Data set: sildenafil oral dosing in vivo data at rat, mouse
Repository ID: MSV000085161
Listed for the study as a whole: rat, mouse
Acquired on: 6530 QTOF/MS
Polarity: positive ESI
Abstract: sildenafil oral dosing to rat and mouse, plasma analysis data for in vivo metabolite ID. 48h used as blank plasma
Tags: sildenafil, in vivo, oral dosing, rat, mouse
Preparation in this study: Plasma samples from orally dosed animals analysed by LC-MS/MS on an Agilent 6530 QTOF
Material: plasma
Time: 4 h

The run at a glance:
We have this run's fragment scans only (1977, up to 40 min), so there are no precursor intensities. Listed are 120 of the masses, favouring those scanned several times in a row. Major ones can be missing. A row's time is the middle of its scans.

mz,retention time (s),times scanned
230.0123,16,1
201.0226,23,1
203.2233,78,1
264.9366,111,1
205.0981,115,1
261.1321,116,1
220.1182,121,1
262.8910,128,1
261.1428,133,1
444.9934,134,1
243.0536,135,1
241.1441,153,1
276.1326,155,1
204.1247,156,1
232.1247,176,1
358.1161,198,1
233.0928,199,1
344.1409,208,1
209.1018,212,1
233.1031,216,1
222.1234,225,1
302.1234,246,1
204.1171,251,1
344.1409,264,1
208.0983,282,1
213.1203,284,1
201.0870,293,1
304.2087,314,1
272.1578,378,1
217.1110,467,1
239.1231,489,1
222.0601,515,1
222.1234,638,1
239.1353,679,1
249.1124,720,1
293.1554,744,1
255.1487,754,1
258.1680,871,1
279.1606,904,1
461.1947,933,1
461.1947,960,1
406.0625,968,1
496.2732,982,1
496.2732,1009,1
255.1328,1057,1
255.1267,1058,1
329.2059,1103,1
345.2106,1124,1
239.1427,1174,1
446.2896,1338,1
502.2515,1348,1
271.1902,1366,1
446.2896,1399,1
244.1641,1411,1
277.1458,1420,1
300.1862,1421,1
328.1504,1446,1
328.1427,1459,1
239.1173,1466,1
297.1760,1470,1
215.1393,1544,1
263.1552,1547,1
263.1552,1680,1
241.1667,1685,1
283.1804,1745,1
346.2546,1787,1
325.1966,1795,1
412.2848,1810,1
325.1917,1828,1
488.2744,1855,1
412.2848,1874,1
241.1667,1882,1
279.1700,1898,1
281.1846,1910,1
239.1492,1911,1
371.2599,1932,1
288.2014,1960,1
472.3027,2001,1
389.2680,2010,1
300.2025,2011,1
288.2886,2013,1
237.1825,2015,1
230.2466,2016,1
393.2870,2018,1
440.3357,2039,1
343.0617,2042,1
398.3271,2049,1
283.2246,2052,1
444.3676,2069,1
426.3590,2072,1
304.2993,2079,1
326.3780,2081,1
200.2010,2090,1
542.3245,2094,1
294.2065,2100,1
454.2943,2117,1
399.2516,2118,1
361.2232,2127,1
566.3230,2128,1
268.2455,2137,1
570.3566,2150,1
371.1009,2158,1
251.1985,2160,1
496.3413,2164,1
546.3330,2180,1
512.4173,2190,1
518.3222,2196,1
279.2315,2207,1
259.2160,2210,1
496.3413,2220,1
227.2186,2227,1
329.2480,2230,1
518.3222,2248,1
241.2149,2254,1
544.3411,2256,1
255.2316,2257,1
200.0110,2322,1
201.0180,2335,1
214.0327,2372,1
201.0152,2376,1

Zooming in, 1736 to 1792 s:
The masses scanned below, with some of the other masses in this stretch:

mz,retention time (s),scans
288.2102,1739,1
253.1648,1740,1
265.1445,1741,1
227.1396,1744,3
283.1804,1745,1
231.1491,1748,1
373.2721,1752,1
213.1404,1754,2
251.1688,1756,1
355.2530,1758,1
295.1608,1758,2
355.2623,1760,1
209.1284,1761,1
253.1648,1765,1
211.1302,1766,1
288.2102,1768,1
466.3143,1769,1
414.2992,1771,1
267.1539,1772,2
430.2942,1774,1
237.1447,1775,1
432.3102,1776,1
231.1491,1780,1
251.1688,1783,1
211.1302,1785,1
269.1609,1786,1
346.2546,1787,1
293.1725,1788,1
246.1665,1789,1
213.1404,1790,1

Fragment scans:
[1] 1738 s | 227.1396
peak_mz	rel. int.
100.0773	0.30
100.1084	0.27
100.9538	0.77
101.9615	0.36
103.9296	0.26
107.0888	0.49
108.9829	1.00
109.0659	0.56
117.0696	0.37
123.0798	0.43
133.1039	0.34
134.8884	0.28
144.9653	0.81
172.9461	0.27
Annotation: Tentative composition C11H19N2O3+. This ion alone may not settle the call. Much of the strong signal is not assigned to this ion.

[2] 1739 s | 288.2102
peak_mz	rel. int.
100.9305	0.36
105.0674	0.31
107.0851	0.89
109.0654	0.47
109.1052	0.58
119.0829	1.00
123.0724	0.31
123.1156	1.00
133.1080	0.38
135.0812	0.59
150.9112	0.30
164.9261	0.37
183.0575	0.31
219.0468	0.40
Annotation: Unknown.

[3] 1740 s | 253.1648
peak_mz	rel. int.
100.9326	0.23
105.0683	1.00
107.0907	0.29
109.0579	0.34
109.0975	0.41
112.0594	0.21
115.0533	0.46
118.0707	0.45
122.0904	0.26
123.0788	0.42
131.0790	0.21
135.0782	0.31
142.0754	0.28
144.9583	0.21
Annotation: Unassigned.

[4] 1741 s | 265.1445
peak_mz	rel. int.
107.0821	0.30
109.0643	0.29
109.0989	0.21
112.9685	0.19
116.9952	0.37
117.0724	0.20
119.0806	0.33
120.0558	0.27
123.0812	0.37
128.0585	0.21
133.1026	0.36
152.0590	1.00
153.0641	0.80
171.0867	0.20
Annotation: C15H21O4+; most likely C15H20O4 as [M+H]+. No structure assigned. Much of the strong signal is not assigned to this ion.

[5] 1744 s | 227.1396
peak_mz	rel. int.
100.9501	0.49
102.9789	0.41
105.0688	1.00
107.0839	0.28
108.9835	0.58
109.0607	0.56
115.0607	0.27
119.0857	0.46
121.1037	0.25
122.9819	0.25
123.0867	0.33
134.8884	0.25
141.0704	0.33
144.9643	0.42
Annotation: Tentative composition C11H19N2O3+. Much of the strong signal is not assigned to this ion.

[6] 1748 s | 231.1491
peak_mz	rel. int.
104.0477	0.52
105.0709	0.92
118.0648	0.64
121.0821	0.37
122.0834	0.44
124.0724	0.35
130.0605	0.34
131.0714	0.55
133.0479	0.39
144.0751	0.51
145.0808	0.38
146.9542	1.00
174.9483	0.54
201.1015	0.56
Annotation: Tentative composition C14H19N2O+. Much of the strong signal is not assigned to this ion.

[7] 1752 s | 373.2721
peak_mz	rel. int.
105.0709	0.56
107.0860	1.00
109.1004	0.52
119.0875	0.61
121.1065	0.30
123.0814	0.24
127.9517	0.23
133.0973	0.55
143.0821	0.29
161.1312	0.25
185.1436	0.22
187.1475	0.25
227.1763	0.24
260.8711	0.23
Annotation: The ion is C24H37O3+. A better scan would help confirm this. Much of the strong signal is not assigned to this ion.

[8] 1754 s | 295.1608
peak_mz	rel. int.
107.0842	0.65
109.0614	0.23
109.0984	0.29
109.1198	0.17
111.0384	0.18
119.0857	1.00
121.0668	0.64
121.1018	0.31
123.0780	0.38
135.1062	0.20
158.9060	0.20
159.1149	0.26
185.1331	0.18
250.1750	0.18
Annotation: No annotation.

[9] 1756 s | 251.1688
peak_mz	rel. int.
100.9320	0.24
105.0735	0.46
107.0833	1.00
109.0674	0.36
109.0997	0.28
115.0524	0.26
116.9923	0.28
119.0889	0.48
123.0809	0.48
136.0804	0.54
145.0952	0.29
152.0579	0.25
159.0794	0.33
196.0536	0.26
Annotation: Unknown.

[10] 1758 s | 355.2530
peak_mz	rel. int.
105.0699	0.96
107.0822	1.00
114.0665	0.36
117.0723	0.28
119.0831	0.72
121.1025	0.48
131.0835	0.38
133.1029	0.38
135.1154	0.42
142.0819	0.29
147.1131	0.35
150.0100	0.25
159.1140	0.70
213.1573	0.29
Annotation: Fragments with one fitting formula: 105.0699 C8H9+.

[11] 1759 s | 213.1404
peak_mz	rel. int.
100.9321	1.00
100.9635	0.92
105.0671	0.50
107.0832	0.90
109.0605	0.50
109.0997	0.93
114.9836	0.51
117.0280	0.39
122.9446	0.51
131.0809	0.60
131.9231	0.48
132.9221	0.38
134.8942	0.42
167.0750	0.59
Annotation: Unassigned.

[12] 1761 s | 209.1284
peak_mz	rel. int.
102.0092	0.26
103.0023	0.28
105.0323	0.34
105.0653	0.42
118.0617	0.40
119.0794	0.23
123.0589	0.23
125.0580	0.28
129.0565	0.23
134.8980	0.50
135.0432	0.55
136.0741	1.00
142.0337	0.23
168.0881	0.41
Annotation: Tentative composition C11H17N2O2+. Much of the strong signal is not assigned to this ion.

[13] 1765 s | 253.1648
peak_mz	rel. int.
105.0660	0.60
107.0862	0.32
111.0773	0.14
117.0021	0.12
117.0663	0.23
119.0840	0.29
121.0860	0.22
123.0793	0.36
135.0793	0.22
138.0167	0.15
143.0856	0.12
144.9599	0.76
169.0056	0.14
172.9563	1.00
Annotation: Fragments with one fitting formula: 121.0860 C5H13O3+.

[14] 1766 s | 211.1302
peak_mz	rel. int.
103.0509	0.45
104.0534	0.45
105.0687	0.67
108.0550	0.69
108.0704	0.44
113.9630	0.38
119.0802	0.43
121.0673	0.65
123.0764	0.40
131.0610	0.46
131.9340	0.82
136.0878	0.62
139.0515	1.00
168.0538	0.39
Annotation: No annotation.

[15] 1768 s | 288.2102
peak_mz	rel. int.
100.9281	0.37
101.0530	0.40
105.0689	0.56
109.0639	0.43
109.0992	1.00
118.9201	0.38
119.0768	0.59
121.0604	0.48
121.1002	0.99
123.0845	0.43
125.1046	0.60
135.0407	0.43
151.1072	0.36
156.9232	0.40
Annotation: Unknown.

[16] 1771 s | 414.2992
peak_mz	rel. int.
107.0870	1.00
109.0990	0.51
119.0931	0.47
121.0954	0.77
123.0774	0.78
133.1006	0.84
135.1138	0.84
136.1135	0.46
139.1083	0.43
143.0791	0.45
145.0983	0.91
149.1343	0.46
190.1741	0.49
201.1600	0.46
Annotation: Unknown.

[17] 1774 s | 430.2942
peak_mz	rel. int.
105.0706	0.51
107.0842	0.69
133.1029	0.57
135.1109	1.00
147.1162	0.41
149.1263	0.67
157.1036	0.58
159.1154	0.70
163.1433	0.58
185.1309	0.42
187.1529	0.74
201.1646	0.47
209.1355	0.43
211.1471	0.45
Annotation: Tentative composition C26H40NO4+. Much of the strong signal is not assigned to this ion.

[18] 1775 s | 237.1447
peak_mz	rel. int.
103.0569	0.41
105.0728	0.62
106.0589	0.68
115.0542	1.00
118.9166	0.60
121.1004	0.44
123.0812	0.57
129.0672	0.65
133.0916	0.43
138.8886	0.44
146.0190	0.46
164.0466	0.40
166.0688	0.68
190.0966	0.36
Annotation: No annotation.

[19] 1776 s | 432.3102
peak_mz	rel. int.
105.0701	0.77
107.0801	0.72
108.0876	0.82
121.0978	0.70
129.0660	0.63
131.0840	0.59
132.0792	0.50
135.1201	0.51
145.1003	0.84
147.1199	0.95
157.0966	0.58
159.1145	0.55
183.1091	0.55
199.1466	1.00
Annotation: Tentative composition C26H42NO4+. A better scan would help confirm this. Much of the strong signal is not assigned to this ion.

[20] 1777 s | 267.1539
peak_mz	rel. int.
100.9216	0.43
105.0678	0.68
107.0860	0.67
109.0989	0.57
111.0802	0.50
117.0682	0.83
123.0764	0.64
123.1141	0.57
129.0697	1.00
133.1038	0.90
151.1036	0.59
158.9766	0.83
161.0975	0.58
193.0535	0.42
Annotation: Fragments with one fitting formula: 107.0860 C8H11+.

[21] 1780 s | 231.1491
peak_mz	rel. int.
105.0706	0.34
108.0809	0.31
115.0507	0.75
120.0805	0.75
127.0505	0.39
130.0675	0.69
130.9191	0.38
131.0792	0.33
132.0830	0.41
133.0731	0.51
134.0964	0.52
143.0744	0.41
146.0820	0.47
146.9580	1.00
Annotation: Tentative composition C14H19N2O+. Much of the strong signal is not assigned to this ion.

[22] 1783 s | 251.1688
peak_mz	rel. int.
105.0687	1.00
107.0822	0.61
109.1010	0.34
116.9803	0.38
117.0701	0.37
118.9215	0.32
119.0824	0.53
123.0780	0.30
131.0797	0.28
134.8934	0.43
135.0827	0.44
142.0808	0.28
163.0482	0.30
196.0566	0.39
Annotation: No confident match or formula.

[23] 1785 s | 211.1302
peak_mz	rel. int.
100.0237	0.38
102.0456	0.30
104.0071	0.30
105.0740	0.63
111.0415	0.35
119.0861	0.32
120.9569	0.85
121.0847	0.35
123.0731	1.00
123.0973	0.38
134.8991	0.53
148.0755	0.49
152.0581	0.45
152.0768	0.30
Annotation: Fragments with one fitting formula: 121.0847 C5H13O3+.

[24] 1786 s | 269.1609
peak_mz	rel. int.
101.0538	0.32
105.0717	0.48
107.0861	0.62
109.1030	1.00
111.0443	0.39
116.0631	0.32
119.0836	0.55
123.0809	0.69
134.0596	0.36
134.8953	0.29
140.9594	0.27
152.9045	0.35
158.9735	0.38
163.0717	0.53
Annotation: Unassigned.

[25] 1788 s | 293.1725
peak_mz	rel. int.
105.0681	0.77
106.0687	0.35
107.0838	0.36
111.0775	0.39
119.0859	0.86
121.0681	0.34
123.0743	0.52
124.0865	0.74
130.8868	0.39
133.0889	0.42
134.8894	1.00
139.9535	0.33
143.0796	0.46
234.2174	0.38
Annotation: Tentative composition C17H25O4+. A better scan would help confirm this. Much of the strong signal is not assigned to this ion.

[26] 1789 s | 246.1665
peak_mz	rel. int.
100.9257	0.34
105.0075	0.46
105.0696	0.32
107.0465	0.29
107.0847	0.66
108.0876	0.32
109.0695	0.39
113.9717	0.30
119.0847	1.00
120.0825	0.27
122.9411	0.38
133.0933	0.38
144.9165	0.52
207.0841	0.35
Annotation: Unknown.

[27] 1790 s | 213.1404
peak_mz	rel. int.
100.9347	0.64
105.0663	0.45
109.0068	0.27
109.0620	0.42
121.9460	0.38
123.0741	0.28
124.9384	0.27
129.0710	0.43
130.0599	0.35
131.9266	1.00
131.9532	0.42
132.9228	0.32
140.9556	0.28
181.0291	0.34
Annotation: Fragments with one fitting formula: 129.0710 C10H9+.

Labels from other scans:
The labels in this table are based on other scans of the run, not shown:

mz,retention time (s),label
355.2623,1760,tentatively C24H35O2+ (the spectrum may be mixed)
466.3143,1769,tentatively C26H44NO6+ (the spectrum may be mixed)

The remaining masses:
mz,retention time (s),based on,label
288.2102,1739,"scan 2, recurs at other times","unknown (perhaps background, or a peak's tail)"
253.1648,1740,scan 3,unknown
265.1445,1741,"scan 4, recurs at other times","probably C15H20O4 [M+H]+ (the spectrum may be mixed) (perhaps background, or a peak's tail)"
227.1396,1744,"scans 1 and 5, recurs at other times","tentatively C11H19N2O3+ (the spectrum may be mixed) (perhaps background, or a peak's tail)"
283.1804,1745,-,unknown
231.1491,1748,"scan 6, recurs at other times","tentatively C14H19N2O+ (the spectrum may be mixed) (perhaps background, or a peak's tail)"
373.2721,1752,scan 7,probably C24H37O3+ (the spectrum may be mixed)
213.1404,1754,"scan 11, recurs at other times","unknown (perhaps background, or a peak's tail)"
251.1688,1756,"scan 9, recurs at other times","unknown (perhaps background, or a peak's tail)"
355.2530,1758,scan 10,unknown
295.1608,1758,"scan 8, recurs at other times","unknown (perhaps background, or a peak's tail)"
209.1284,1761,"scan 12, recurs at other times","tentatively C11H17N2O2+ (the spectrum may be mixed) (perhaps background, or a peak's tail)"
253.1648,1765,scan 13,unknown
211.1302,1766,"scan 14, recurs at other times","unknown (perhaps background, or a peak's tail)"
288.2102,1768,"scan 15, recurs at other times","unknown (perhaps background, or a peak's tail)"
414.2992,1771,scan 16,unknown
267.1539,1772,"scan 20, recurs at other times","unknown (perhaps background, or a peak's tail)"
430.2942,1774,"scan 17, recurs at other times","tentatively C26H40NO4+ (the spectrum may be mixed) (perhaps background, or a peak's tail)"
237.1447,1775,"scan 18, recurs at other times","unknown (perhaps background, or a peak's tail)"
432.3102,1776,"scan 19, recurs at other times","tentatively C26H42NO4+ (the spectrum may be mixed) (perhaps background, or a peak's tail)"
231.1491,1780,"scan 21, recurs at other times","tentatively C14H19N2O+ (the spectrum may be mixed) (perhaps background, or a peak's tail)"
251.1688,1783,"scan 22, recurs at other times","unknown (perhaps background, or a peak's tail)"
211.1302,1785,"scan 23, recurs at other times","unknown (perhaps background, or a peak's tail)"
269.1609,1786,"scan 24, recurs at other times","unknown (perhaps background, or a peak's tail)"
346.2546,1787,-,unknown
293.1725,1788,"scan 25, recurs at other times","tentatively C17H25O4+ (the spectrum may be mixed) (perhaps background, or a peak's tail)"
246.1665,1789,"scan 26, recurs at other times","unknown (perhaps background, or a peak's tail)"
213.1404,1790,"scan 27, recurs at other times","unknown (perhaps background, or a peak's tail)"